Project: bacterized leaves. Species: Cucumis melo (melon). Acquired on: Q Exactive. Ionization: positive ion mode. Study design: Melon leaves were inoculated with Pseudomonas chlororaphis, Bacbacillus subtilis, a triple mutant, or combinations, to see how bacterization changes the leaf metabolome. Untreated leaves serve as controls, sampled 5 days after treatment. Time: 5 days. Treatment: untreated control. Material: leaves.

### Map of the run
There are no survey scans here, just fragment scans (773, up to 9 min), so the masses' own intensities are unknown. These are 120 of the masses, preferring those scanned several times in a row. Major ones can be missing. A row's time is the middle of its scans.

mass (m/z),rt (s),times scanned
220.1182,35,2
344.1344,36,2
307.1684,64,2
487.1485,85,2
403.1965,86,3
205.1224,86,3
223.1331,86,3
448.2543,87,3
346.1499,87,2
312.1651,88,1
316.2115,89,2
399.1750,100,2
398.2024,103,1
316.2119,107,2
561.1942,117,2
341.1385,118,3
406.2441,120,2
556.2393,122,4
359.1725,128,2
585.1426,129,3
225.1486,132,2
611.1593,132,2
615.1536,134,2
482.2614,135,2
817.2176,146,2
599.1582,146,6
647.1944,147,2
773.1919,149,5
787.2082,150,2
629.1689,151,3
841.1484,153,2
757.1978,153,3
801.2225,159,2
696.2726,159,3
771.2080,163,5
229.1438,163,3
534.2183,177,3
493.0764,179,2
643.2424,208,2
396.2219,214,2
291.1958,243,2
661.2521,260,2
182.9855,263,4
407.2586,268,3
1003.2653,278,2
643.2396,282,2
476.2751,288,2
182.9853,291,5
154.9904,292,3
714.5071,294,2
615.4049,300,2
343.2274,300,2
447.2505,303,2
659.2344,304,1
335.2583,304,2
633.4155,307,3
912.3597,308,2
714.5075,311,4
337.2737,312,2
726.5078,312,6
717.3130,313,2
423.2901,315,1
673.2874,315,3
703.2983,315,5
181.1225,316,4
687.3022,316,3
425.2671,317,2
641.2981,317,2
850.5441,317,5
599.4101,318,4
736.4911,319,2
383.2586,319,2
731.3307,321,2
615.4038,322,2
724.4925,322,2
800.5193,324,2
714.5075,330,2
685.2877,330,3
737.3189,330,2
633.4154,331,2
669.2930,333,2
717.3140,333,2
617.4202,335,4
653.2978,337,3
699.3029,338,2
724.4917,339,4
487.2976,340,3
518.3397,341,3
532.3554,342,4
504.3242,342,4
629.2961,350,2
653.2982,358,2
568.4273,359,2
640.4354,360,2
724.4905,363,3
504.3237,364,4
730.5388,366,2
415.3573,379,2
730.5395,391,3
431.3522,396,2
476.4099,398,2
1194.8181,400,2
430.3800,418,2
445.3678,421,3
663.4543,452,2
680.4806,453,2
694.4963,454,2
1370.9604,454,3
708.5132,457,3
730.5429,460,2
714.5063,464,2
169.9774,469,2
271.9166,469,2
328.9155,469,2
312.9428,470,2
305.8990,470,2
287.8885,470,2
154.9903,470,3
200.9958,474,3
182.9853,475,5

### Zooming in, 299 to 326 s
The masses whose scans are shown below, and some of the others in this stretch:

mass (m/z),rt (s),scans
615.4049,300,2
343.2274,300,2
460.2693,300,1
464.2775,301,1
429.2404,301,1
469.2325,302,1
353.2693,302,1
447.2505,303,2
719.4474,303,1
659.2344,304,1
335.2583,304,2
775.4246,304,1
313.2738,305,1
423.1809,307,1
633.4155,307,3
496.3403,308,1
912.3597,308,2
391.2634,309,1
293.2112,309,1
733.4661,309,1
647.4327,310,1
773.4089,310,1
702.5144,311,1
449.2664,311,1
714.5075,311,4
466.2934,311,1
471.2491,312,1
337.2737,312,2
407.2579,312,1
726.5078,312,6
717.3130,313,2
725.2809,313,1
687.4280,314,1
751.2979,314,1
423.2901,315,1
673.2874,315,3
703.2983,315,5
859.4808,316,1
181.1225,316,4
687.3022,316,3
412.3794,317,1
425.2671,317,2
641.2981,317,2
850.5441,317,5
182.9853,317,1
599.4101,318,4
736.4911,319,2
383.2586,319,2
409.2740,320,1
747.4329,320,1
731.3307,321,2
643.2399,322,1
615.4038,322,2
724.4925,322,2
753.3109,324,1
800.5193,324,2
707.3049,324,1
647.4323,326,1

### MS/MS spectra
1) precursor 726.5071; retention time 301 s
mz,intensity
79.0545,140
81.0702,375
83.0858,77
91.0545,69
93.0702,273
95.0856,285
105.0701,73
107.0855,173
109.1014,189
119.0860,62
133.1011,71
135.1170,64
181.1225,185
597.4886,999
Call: Peaks explained: 597.4886 C39H65O4+, 95.0856 C7H11+, 81.0702 C6H9+. [M+NH4]+ of C40H69O8P; a weak lead is CCC=CCC=CCC=CCCCCCCCC(=O)OC(COC(=O)CCCCCCCC=CCC=CCCCCC)COP(=O)(O)OC or something close to it.

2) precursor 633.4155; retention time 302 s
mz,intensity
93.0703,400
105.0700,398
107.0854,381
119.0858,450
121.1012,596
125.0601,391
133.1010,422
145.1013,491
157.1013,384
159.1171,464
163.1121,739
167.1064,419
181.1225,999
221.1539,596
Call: Best ion formula, uncertain: C40H57O6+.

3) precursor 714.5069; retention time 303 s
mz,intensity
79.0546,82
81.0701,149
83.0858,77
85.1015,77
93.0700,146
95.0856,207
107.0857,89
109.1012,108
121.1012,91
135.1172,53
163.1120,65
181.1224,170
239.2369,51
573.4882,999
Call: Fragment formulas: 573.4882 C37H65O4+, 95.0856 C7H11+. Fragments are those of a phosphatidylethanolamine. Mass fits PE 34:3, C39H72NO8P, as [M+H]+.

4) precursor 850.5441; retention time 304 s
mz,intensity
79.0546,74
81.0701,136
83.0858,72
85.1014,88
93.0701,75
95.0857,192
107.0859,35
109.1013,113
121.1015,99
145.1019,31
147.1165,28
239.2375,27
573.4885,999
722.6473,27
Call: [M+NH4]+ of PI 34:3, C43H77O13P (rule-based lipid annotation). Only the total of carbons and double bonds is known.

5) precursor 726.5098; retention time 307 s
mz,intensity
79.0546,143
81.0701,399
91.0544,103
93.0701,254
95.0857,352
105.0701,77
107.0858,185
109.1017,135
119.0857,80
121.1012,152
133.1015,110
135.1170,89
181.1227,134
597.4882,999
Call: [M+NH4]+ of C40H69O8P; a weak lead is CCC=CCC=CCC=CCCCCCCCC(=O)OC(COC(=O)CCCCCCCC=CCC=CCCCCC)COP(=O)(O)OC or something close to it.

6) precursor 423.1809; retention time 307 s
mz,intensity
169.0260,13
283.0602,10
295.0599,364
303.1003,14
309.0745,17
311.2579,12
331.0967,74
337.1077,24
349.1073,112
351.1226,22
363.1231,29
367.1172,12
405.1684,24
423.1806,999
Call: Fragment formulas: 349.1073 C21H17O5+, 295.0599 C17H11O5+. The ion is C25H27O6+.

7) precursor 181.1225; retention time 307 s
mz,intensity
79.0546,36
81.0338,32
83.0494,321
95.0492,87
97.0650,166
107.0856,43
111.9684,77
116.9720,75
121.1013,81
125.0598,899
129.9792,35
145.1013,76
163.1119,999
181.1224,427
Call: The ion is C11H17O2+.

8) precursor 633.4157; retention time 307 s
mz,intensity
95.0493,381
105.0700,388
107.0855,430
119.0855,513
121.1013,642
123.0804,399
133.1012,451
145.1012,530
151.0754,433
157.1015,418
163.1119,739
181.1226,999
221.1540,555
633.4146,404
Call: Assigned product ions: 181.1226 C11H17O2+, 163.1119 C11H15O+. Best ion formula, uncertain: C40H57O6+.

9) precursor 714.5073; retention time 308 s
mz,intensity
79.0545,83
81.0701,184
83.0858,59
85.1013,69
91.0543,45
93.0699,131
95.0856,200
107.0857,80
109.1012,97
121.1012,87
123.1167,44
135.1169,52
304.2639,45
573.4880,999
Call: Fragments are those of a phosphatidylethanolamine. Mass fits PE 34:3, C39H72NO8P, as [M+H]+.

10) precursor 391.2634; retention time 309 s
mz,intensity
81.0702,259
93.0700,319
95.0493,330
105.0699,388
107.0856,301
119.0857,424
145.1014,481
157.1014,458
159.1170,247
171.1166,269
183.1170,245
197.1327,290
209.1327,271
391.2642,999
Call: Best ion formula, uncertain: C27H35O2+.

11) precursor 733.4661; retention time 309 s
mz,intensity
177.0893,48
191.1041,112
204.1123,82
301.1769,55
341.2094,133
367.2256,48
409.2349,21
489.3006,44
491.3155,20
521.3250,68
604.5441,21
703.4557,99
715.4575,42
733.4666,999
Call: Precursor loses H2O to 715.4575, CH2O to 703.4557. Tentative formulas, best first: C43H66NaO8+, score 0.49.

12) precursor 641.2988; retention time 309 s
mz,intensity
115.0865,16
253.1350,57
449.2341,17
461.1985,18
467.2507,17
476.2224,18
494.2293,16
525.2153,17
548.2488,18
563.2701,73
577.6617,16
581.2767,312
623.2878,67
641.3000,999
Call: Precursor loses H2O to 623.2878, C2H4O2 to 581.2767. Peaks explained: 623.2878 C36H39N4O6+, 581.2767 C34H37N4O5+, 476.2224 C32H30NO3+. Best ion formula, uncertain: C36H41N4O7+.
Candidates for C36H40N4O7 [M+H]+, with the chance of each: CC(=O)OC(C)C1=C(C)c2cc3nc(cc4[nH]c(cc5[nH]c(cc1n2)c(C)c5C(C)O)c(C)c4CCC(=O)O)C(CCC(=O)O)=C3C, p=0.21; CC(=O)OC(C)C1=C(C)c2cc3[nH]c(cc4[nH]c(cc5nc(cc1n2)C(C)=C5CCC(=O)O)c(CCC(=O)O)c4C)c(C)c3C(C)O, p=0.11; something else, p=0.68

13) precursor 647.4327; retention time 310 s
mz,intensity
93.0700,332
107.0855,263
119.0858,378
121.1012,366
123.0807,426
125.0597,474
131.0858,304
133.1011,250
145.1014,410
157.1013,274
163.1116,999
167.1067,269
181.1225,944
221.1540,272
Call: Low-mass fragments fit 163.1116 C11H15O+, 145.1014 C11H13+, 125.0597 C7H9O2+, 123.0807 C8H11O+, 119.0858 C9H11+. Tentative formulas, best first: C41H59O6+, score 0.29.

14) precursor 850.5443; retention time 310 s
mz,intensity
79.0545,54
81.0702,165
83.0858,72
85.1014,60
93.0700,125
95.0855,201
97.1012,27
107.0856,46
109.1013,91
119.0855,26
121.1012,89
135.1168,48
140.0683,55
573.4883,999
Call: [M+NH4]+ of PI 34:3, C43H77O13P (rule-based lipid annotation).

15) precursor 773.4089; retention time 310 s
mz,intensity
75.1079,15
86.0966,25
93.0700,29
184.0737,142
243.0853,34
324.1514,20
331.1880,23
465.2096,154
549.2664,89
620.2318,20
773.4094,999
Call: Low-mass fragments fit 93.0700 C7H9+, 86.0966 C5H12N+.

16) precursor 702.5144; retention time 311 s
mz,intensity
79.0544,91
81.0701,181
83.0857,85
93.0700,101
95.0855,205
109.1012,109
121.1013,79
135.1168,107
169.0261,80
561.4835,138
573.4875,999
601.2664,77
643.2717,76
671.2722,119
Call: Low-mass fragments fit 135.1168 C10H15+, 109.1012 C8H13+, 95.0855 C7H11+, 93.0700 C7H9+, 81.0701 C6H9+.

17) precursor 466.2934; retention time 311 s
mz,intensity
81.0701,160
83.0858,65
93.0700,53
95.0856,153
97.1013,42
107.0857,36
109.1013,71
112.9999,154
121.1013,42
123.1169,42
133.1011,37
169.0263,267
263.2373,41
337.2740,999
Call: [M+NH4]+ of C22H41O7P; a weak lead is CCCCCC=CCC=CCCCCCCCC(=O)OCC(O)COP(=O)(O)OC or something close to it. Class: Glycerophospholipids.

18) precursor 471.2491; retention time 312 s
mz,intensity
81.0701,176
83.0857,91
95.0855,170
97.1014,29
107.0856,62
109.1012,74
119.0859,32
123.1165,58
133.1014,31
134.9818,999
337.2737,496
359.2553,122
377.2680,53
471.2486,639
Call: Appears at about the same time as scan 17, and the two masses fit one molecule, C22H41O7P, as [M+NH4]+ there and [M+Na]+ here. The ion is then C22H41NaO7P+.
Candidates for C22H41O7P [M+Na]+, with the chance of each: CCCCCC=CCC=CCCCCCCCC(=O)OCC(O)COP(=O)(O)OC, p=0.43; CCCCCC=CCC=CCCCCCCCC(=O)OC(CO)COP(=O)(O)OC (in silico), p=0.06; something else, p=0.51

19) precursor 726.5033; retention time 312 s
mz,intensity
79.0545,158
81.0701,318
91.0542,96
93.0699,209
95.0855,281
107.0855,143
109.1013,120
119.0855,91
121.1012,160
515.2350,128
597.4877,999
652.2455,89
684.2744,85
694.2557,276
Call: Assigned ions: 95.0855 C7H11+, 93.0699 C7H9+, 81.0701 C6H9+. [M+NH4]+ of C40H69O8P; a weak lead is CCC=CCC=CCC=CCCCCCCCC(=O)OC(COC(=O)CCCCCCCC=CCC=CCCCCC)COP(=O)(O)OC or something close to it.

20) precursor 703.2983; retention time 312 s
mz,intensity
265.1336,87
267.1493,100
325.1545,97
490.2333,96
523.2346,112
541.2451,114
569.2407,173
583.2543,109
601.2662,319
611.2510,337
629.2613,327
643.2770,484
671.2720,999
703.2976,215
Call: Precursor loses CH4O to 671.2720, C2H4O2 to 643.2770, C6H10O5 to 541.2451, C6H12O6 to 523.2346. Assigned ions: 671.2720 C36H39N4O9+, 643.2770 C35H39N4O8+, 629.2613 C34H37N4O8+, 611.2510 C34H35N4O7+. Best ion formula, uncertain: C37H43N4O10+.

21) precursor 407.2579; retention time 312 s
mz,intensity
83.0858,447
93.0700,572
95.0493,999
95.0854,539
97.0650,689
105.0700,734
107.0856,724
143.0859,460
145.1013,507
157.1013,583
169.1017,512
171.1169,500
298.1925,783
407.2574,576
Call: Best ion formula, uncertain: C27H35O3+.

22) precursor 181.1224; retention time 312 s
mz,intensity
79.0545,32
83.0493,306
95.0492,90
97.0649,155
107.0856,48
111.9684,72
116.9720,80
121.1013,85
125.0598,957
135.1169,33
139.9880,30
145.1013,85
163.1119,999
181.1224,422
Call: The ion is C11H17O2+.

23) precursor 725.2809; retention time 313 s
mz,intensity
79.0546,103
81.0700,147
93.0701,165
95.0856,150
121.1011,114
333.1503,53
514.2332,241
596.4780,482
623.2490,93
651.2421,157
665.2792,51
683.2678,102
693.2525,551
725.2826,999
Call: Precursor loses CH4O to 693.2525. Low-mass fragments fit 121.1011 C9H13+, 95.0856 C7H11+, 93.0701 C7H9+, 81.0700 C6H9+, 79.0546 C6H7+.

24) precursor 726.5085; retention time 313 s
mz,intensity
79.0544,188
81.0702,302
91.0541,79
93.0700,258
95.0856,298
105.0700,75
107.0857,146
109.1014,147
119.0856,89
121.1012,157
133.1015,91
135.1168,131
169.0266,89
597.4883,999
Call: Assigned ions: 95.0856 C7H11+, 93.0700 C7H9+, 81.0702 C6H9+, 79.0544 C6H7+. [M+NH4]+ of C40H69O8P; a weak lead is CCC=CCC=CCC=CCCCCCCCC(=O)OC(COC(=O)CCCCCCCC=CCC=CCCCCC)COP(=O)(O)OC or something close to it.

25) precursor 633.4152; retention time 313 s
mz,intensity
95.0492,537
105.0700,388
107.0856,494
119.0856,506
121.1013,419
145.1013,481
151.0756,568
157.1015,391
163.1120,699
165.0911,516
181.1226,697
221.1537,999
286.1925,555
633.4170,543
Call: Best ion formula, uncertain: C40H57O6+.

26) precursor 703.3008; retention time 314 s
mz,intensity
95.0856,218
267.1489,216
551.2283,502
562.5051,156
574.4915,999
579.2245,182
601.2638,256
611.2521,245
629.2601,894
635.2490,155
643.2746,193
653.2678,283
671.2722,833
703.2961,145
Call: Best ion formula, uncertain: C37H43N4O10+. This scan alone may not settle the call.

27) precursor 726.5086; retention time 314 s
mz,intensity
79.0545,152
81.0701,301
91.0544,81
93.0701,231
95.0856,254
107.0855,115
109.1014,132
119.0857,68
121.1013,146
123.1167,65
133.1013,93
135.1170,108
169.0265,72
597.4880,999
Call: [M+NH4]+ of C40H69O8P; a weak lead is CCC=CCC=CCC=CCCCCCCCC(=O)OC(COC(=O)CCCCCCCC=CCC=CCCCCC)COP(=O)(O)OC or something close to it.

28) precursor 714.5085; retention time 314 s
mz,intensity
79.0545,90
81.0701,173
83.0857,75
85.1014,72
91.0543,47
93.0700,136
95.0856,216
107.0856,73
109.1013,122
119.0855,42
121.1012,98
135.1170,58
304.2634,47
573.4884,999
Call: Peaks explained: 573.4884 C37H65O4+, 95.0856 C7H11+. [M+H]+ of PE 34:3, C39H72NO8P (rule-based lipid annotation).

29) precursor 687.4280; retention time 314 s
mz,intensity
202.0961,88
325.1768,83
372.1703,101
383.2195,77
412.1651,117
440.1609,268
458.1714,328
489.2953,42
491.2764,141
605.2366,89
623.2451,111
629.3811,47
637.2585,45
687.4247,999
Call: Not annotated.

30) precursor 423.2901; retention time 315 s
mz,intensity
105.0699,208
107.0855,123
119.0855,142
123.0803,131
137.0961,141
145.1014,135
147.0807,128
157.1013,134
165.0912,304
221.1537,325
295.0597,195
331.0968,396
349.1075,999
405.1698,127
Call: The ion is C28H39O3+.

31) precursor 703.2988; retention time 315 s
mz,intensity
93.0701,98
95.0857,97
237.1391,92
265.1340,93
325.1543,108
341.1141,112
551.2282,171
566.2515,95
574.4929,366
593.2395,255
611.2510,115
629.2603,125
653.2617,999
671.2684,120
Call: Best ion formula, uncertain: C37H43N4O10+. This scan alone may not settle the call.

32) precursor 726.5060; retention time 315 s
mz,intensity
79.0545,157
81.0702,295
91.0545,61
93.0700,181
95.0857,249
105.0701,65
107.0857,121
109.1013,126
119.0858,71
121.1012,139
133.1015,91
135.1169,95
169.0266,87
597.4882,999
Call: [M+NH4]+ of C40H69O8P; a weak lead is CCC=CCC=CCC=CCCCCCCCC(=O)OC(COC(=O)CCCCCCCC=CCC=CCCCCC)COP(=O)(O)OC or something close to it.

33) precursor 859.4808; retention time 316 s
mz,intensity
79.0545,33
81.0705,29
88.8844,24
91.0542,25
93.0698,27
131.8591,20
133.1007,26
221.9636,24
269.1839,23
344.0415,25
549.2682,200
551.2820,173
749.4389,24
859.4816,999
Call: Low-mass fragments fit 133.1007 C10H13+, 93.0698 C7H9+, 91.0542 C7H7+, 81.0705 C6H9+, 79.0545 C6H7+.

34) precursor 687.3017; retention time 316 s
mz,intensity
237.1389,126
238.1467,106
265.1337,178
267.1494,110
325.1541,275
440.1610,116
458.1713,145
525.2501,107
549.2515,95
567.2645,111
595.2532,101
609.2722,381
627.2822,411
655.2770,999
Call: Precursor loses CH4O to 655.2770, C2H4O2 to 627.2822, C6H10O5 to 525.2501. Ion C37H43N4O9+, likely [M+H]+ of C37H42N4O9; structure open. Class: Tetrapyrroles and derivatives.

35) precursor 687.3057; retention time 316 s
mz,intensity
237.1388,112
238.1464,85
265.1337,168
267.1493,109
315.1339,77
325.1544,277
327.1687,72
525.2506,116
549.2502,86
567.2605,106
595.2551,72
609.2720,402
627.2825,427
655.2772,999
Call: Precursor loses C2H4O2 to 627.2825, C6H10O5 to 525.2506. Ion C37H43N4O9+, likely [M+H]+ of C37H42N4O9; structure open. Class: Tetrapyrroles and derivatives.

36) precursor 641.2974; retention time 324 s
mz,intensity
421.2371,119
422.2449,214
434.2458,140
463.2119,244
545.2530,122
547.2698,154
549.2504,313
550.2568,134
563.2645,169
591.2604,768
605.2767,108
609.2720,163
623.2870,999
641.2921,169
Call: Ion C36H41N4O7+, likely [M+H]+ of C36H40N4O7; structure open.

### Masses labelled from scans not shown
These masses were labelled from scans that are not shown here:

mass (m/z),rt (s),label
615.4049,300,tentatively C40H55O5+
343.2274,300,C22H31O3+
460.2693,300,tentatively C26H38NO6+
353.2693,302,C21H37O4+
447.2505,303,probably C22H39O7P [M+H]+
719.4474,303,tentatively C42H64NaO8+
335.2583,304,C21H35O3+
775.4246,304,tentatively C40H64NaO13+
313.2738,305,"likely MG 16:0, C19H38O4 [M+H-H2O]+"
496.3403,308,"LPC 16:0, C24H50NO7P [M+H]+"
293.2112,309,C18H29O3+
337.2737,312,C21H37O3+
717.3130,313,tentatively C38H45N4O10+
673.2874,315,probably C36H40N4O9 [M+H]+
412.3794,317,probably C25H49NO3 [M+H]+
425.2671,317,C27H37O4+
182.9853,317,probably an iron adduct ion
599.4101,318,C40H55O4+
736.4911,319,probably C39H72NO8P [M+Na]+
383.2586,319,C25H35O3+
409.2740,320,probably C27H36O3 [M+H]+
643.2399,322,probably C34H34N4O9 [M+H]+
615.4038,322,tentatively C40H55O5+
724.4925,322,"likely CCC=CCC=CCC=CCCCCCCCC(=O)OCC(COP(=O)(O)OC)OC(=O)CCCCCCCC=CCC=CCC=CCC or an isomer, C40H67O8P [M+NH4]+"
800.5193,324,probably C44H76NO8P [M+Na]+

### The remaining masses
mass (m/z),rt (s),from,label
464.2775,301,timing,probably [M+NH4]+ of the molecule that gives 447.2505 (C22H39O7P)
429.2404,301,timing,probably [M+H-H2O]+ of the molecule that gives 447.2505 (C22H39O7P)
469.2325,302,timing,probably [M+Na]+ of the molecule that gives 447.2505 (C22H39O7P)
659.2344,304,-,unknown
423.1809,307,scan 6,C25H27O6+
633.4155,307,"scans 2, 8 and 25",tentatively C40H57O6+
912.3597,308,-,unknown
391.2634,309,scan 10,tentatively C27H35O2+
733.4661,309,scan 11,unknown
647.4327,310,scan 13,unknown
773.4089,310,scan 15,unknown
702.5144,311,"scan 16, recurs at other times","unknown (perhaps background, or a peak's tail)"
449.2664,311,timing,probably [M+H]+ of the molecule that gives 466.2934 (tentatively CCCCCC=CCC=CCCCCCCCC(=O)OCC(O)COP(=O)(O)OC or an isomer)
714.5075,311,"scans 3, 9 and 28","PE 34:3, C39H72NO8P [M+H]+"
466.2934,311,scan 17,"tentatively CCCCCC=CCC=CCCCCCCCC(=O)OCC(O)COP(=O)(O)OC or an isomer, C22H41O7P [M+NH4]+"
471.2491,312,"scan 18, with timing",probably [M+Na]+ of the molecule that gives 466.2934 (tentatively CCCCCC=CCC=CCCCCCCCC(=O)OCC(O)COP(=O)(O)OC or an isomer)
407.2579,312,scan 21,tentatively C27H35O3+
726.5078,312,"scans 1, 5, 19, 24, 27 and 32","tentatively CCC=CCC=CCC=CCCCCCCCC(=O)OC(COC(=O)CCCCCCCC=CCC=CCCCCC)COP(=O)(O)OC or an isomer, C40H69O8P [M+NH4]+"
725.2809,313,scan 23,unknown
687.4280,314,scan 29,unknown
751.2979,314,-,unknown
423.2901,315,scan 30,C28H39O3+
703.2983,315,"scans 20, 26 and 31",tentatively C37H43N4O10+
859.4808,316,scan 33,unknown
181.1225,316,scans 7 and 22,C11H17O2+
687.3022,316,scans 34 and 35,probably C37H42N4O9 [M+H]+
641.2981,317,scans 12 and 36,probably C36H40N4O7 [M+H]+
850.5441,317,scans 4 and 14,"PI 34:3, C43H77O13P [M+NH4]+"
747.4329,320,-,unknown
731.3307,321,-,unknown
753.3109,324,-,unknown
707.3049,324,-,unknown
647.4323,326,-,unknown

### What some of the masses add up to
- At 303 s, 4 masses probably come from one molecule, C22H39O7P: 447.2505 [M+H]+, 469.2325 [M+Na]+, 464.2775 [M+NH4]+ and 429.2404 [M+H-H2O]+.
- At 311 s, 3 masses probably come from one molecule, tentatively CCCCCC=CCC=CCCCCCCCC(=O)OCC(O)COP(=O)(O)OC or an isomer (C22H41O7P): 466.2934 [M+NH4]+, 449.2664 [M+H]+ and 471.2491 [M+Na]+.